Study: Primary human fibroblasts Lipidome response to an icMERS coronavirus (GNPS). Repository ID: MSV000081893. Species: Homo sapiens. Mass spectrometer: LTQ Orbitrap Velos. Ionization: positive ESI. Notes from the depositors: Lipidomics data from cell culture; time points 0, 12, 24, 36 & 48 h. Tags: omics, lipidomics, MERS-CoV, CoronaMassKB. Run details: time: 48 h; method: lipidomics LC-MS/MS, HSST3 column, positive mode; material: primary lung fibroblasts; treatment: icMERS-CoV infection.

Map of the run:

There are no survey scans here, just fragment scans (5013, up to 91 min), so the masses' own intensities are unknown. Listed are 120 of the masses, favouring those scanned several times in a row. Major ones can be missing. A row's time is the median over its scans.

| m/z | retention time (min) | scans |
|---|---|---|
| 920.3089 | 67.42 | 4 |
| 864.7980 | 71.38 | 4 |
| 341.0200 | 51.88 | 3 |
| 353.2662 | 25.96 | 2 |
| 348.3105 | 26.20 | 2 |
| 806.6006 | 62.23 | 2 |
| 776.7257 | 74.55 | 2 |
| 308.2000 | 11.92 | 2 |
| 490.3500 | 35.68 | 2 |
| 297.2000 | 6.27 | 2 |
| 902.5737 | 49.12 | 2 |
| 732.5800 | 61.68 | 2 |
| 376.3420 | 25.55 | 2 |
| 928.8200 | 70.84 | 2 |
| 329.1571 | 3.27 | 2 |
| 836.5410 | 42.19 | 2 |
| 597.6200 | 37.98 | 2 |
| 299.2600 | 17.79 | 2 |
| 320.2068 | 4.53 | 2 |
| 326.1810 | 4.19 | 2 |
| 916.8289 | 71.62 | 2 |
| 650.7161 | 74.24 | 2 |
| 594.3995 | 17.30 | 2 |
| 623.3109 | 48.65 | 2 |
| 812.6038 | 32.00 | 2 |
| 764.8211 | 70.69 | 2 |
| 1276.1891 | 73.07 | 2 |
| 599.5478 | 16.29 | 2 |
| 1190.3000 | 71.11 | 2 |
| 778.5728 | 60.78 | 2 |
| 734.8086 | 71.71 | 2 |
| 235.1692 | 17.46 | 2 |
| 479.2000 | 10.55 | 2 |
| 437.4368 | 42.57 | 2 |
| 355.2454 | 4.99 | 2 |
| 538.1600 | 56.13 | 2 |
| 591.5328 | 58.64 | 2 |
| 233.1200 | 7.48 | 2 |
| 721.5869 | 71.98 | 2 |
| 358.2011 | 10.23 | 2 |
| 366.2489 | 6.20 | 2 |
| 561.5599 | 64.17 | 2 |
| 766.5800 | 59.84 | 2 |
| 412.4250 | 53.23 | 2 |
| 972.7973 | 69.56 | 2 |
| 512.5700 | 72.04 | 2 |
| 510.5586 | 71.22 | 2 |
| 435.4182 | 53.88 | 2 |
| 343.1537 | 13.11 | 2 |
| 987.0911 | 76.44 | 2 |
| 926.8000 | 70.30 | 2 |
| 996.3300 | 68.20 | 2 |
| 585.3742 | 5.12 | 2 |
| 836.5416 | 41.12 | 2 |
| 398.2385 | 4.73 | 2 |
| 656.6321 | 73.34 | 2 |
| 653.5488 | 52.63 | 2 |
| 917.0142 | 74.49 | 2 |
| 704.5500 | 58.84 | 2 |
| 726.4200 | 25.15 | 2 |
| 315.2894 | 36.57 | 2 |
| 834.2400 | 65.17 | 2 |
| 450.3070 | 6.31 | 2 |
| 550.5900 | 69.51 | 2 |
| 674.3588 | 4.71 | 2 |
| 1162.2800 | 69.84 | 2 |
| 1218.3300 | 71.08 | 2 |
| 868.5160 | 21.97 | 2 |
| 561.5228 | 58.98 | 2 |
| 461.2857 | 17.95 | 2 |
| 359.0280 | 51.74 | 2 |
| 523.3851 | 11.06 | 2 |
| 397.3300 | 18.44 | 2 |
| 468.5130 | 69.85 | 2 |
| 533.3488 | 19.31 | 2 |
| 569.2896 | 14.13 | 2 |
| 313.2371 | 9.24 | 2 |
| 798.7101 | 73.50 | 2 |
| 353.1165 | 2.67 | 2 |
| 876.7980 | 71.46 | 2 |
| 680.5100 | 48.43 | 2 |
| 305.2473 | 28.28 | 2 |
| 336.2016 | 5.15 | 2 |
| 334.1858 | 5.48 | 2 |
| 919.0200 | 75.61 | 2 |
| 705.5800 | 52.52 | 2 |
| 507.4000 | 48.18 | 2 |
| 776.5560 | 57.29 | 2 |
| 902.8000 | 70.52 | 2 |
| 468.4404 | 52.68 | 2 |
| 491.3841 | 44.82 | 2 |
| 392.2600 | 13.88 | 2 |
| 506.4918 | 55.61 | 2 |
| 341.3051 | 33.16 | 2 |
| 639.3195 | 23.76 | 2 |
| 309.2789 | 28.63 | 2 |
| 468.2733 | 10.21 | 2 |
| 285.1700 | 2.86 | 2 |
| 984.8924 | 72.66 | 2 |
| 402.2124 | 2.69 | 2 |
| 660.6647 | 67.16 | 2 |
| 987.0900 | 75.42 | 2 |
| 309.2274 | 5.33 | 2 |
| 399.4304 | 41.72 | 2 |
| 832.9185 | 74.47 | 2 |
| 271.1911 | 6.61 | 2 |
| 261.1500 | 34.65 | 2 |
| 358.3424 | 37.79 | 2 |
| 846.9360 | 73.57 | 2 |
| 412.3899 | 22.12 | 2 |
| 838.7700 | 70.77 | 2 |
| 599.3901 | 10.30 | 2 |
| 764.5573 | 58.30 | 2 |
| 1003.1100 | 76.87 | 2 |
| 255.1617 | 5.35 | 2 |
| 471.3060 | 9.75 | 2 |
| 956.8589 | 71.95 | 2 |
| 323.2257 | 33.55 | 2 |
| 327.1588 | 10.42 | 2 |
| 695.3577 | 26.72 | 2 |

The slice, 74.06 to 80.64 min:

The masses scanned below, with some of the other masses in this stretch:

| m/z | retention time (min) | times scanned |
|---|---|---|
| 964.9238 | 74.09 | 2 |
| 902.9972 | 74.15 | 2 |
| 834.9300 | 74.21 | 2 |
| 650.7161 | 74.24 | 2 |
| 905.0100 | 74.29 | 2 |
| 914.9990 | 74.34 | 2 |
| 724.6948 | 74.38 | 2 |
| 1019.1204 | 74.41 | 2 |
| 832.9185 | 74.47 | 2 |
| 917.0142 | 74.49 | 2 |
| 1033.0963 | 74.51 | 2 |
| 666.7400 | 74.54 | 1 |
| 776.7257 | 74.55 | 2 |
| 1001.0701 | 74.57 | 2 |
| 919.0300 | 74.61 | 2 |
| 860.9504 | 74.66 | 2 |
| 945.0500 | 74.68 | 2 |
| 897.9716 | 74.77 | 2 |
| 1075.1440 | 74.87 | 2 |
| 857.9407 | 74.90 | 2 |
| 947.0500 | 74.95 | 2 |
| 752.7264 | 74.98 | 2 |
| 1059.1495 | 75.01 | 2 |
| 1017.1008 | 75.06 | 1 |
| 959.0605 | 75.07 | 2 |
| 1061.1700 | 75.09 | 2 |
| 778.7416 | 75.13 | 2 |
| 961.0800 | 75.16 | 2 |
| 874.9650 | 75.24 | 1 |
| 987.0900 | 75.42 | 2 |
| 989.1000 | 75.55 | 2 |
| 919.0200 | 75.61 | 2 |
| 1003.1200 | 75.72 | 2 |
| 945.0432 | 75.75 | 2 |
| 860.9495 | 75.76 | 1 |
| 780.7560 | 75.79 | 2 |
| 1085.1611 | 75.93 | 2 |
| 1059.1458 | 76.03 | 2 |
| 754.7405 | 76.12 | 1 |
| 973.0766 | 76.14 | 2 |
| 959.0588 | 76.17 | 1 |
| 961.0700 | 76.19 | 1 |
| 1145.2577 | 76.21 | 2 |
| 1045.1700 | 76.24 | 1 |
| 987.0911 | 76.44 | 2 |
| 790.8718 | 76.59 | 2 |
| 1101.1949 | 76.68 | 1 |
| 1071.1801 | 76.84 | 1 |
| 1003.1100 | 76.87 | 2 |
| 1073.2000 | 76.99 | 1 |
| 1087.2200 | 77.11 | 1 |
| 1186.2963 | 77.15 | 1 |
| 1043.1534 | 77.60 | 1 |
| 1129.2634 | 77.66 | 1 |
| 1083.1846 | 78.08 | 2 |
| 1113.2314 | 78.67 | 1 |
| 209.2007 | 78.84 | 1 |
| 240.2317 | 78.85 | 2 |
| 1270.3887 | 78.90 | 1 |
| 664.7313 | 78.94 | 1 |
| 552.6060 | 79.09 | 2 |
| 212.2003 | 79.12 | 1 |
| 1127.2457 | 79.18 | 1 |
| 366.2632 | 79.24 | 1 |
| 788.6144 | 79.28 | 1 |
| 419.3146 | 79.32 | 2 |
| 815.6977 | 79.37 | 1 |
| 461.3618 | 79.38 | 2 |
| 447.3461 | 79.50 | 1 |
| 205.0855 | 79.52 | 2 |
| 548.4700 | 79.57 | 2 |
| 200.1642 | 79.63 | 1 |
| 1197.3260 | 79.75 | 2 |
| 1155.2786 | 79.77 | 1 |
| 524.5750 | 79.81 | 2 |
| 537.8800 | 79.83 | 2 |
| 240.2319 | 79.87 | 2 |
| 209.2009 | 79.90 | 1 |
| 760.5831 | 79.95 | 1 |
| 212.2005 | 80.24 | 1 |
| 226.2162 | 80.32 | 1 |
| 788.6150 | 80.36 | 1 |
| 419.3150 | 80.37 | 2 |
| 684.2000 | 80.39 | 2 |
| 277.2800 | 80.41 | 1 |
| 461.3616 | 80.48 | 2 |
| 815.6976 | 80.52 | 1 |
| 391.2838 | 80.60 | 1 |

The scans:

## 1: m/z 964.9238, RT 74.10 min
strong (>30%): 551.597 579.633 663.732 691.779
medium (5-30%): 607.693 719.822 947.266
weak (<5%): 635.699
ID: Ion formula probably C61H122NO6+. Estimated probability 0.79. Likely class: Glycerolipids.
Annotated peaks:
663.732 C46H95O+

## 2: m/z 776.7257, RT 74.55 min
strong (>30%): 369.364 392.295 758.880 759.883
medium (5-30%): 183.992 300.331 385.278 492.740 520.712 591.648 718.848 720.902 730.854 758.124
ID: Ion formula probably C53H94NO2+.

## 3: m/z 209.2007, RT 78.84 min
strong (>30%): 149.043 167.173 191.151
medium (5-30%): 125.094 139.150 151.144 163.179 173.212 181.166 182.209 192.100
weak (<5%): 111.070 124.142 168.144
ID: Ion formula C13H25N2+; adduct and structure open. A better scan would help confirm this. Much of the strong signal is not assigned to this ion.

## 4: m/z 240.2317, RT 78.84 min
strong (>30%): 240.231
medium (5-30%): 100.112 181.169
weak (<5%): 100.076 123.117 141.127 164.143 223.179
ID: Ion formula probably C15H30NO+.

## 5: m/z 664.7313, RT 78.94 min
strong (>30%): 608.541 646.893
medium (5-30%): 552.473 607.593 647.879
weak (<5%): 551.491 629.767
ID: Reads as inorganic or metal-containing ion. A better scan would help confirm this. Estimated probability 0.77.

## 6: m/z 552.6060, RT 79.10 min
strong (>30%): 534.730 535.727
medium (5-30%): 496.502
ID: Ion formula probably C37H78NO+.

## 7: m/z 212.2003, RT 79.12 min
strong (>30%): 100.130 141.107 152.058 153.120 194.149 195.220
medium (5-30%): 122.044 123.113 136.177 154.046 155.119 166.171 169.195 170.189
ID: Ion formula probably C13H26NO+. Much of the strong signal is not assigned to this ion.

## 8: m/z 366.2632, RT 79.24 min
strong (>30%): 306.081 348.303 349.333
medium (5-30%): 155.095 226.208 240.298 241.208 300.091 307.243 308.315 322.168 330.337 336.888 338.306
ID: Ion formula probably C21H36NO4+. A better scan would help confirm this. Much of the strong signal is not assigned to this ion.

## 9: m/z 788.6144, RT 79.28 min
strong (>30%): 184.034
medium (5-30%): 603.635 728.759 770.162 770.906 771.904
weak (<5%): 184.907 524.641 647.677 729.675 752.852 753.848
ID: Ion formula probably C44H87NO8P+.

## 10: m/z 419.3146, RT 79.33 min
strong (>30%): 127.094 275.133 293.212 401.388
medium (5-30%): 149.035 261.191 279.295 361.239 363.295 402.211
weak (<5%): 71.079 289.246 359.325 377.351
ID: Ion formula probably C26H43O4+. A better scan would help confirm this. Much of the strong signal is not assigned to this ion.

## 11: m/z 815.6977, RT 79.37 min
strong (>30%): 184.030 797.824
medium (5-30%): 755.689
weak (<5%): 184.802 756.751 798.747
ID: Tentatively the lipid SM 42:1;O2 (C47H95N2O6P, [M+H]+). Estimated probability 0.51.

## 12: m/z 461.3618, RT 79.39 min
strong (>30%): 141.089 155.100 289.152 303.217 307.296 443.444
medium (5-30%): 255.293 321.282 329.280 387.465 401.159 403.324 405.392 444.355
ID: Ion formula C29H49O4+; adduct and structure open. A better scan would help confirm this. Much of the strong signal is not assigned to this ion.

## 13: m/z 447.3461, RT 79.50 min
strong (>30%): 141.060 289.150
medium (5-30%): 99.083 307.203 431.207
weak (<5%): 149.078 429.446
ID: Ion formula probably C28H47O4+. Much of the strong signal is not assigned to this ion.

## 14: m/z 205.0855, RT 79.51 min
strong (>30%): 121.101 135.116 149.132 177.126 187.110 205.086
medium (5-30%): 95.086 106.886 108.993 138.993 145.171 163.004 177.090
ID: Ion formula probably C12H13O3+.

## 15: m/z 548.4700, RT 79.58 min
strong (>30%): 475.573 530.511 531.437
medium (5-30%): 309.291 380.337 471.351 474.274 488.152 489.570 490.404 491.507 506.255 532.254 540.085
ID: Ion formula probably C34H62NO4+. A better scan would help confirm this.

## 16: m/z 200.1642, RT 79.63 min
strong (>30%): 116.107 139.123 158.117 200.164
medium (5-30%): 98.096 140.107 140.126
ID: Ion C11H22NO2+, likely [M+H]+ of C11H21NO2; structure open. Estimated probability 0.74.
Annotated peaks:
98.096 C6H12N+
116.107 C6H14NO+ loss of C5H8O
140.107 C8H14NO+ loss of C3H8O
158.117 C8H16NO2+ loss of C3H6
200.164 precursor

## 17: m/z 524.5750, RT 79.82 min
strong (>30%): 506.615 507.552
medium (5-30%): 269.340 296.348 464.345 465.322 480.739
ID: Ion formula probably C35H74NO+.

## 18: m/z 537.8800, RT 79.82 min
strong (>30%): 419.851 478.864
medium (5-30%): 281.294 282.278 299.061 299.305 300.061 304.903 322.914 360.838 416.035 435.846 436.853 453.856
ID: Reads as inorganic or metal-containing ion. Estimated probability 0.80.

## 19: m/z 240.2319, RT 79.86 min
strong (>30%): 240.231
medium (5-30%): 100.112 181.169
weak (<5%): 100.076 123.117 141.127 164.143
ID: Ion formula probably C15H30NO+.

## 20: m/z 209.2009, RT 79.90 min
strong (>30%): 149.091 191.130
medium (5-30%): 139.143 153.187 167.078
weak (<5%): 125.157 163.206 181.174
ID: Ion formula C13H25N2+; adduct and structure open. A better scan would help confirm this. Much of the strong signal is not assigned to this ion.

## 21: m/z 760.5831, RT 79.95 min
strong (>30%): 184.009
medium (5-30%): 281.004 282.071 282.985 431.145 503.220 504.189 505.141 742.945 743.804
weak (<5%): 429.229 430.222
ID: Ion formula probably C42H83NO8P+.

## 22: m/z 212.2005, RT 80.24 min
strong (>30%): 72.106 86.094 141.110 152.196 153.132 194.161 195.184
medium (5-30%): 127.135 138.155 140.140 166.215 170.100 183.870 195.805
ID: Ion formula probably C13H26NO+. A better scan would help confirm this. Much of the strong signal is not assigned to this ion.

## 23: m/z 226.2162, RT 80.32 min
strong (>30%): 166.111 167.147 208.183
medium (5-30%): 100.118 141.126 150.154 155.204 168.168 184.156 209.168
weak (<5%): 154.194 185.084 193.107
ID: Ion formula probably C14H28NO+. A better scan would help confirm this. Much of the strong signal is not assigned to this ion.

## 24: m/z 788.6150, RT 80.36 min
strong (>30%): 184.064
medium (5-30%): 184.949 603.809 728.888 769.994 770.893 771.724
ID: Ion formula probably C44H87NO8P+. Estimated probability 0.74. Likely class: Glycerophospholipids.

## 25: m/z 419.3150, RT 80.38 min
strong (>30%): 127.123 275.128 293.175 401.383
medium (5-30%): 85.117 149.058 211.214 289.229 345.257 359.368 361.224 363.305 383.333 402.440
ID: Ion formula probably C26H43O4+. A better scan would help confirm this. Much of the strong signal is not assigned to this ion.

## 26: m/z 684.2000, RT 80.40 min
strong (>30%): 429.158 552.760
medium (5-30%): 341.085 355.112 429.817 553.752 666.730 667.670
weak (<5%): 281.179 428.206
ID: Reads as siloxane background ion. A better scan would help confirm this. Estimated probability 0.93.

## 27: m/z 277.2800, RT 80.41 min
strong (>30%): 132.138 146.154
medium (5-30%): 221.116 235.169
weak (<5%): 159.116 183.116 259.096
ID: No formula scored well. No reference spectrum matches.

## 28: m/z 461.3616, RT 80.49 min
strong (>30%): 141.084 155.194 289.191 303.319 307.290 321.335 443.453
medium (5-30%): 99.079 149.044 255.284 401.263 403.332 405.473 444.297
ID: Ion formula probably C29H49O4+. A better scan would help confirm this. Much of the strong signal is not assigned to this ion.

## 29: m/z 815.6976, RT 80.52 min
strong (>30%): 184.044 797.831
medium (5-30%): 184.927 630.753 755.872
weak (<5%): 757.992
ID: Tentatively the lipid SM 42:1;O2 (C47H95N2O6P, [M+H]+). Estimated probability 0.51.

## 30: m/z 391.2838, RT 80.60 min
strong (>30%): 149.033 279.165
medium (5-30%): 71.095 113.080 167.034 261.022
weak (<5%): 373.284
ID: Ion C24H39O4+, likely [M+H]+ of C24H38O4; structure open. Much of the strong signal is not assigned to this ion.

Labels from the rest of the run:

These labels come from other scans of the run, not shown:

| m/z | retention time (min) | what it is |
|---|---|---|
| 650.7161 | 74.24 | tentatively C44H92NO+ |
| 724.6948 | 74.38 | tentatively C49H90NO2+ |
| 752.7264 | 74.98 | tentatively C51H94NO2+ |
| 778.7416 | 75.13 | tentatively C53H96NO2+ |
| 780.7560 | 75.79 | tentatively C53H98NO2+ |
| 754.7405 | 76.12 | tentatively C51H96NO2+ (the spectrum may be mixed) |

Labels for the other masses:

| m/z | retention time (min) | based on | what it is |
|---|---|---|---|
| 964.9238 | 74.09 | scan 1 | tentatively C61H122NO6+ |
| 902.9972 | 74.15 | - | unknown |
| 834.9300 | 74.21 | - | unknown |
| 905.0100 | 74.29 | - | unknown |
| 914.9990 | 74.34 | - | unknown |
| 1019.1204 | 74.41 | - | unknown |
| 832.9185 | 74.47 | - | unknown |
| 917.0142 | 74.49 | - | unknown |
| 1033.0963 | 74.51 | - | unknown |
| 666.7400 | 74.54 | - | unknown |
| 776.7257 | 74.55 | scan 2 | tentatively C53H94NO2+ |
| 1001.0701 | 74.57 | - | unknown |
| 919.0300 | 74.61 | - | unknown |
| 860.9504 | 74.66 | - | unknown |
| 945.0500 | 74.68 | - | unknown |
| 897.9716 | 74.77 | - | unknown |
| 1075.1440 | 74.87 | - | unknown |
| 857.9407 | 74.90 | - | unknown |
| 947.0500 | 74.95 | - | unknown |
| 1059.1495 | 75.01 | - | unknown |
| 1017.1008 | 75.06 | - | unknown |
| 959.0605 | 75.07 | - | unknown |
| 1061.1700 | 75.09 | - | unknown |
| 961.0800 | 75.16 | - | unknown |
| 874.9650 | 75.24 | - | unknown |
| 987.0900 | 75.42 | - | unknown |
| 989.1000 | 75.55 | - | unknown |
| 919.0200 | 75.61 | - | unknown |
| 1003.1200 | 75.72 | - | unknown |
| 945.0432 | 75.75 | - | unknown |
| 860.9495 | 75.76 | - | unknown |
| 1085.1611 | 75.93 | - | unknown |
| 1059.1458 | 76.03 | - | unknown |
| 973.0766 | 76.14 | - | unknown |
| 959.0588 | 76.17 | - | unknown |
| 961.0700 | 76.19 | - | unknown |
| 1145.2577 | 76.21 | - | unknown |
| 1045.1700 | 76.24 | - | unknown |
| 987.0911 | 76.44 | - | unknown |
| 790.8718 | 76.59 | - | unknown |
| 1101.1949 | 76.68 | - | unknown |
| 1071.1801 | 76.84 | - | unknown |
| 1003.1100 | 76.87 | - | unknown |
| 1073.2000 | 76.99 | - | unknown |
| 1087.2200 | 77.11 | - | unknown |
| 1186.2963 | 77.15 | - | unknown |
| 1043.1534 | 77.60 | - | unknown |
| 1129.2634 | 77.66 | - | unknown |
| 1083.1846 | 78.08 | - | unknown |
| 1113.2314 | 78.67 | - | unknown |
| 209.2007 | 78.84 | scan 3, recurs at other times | probably C13H25N2+ (the spectrum may be mixed) (perhaps background, or a peak's tail) |
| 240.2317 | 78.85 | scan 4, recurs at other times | tentatively C15H30NO+ (perhaps background, or a peak's tail) |
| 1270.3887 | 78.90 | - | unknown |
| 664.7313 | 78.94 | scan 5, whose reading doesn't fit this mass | unknown |
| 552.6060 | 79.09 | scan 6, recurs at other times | tentatively C37H78NO+ (perhaps background, or a peak's tail) |
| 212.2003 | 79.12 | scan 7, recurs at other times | tentatively C13H26NO+ (the spectrum may be mixed) (perhaps background, or a peak's tail) |
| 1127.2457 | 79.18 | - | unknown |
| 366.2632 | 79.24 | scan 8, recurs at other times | tentatively C21H36NO4+ (the spectrum may be mixed) (perhaps background, or a peak's tail) |
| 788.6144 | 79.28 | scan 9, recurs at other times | tentatively C44H87NO8P+ (perhaps background, or a peak's tail) |
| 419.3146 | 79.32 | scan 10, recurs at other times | tentatively C26H43O4+ (the spectrum may be mixed) (perhaps background, or a peak's tail) |
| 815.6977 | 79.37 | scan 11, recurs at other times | tentatively SM 42:1;O2, C47H95N2O6P [M+H]+ (perhaps background, or a peak's tail) |
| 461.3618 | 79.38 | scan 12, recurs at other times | probably C29H49O4+ (the spectrum may be mixed) (perhaps background, or a peak's tail) |
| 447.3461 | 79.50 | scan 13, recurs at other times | tentatively C28H47O4+ (the spectrum may be mixed) (perhaps background, or a peak's tail) |
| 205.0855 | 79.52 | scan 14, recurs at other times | tentatively C12H13O3+ (perhaps background, or a peak's tail) |
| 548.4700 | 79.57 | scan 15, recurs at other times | tentatively C34H62NO4+ (perhaps background, or a peak's tail) |
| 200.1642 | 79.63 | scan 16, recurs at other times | probably C11H21NO2 [M+H]+ (perhaps background, or a peak's tail) |
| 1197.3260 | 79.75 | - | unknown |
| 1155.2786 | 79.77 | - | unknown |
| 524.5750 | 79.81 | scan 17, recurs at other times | tentatively C35H74NO+ (perhaps background, or a peak's tail) |
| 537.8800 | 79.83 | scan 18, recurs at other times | probably an inorganic or metal-containing ion (perhaps background, or a peak's tail) |
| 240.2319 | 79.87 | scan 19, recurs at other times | tentatively C15H30NO+ (perhaps background, or a peak's tail) |
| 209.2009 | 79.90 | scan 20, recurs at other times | probably C13H25N2+ (the spectrum may be mixed) (perhaps background, or a peak's tail) |
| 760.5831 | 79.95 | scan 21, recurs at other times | tentatively C42H83NO8P+ (perhaps background, or a peak's tail) |
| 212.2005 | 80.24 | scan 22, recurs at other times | tentatively C13H26NO+ (the spectrum may be mixed) (perhaps background, or a peak's tail) |
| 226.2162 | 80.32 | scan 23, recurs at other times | tentatively C14H28NO+ (the spectrum may be mixed) (perhaps background, or a peak's tail) |
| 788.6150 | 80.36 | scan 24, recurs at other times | tentatively C44H87NO8P+ (perhaps background, or a peak's tail) |
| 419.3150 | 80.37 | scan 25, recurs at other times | tentatively C26H43O4+ (the spectrum may be mixed) (perhaps background, or a peak's tail) |
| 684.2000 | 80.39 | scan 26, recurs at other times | probably a siloxane background ion (perhaps background, or a peak's tail) |
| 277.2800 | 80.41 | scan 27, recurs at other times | unknown (perhaps background, or a peak's tail) |
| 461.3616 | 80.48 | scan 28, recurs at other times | tentatively C29H49O4+ (the spectrum may be mixed) (perhaps background, or a peak's tail) |
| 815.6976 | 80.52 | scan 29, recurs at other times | tentatively SM 42:1;O2, C47H95N2O6P [M+H]+ (perhaps background, or a peak's tail) |
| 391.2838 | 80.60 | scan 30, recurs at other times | probably C24H38O4 [M+H]+ (the spectrum may be mixed) (perhaps background, or a peak's tail) |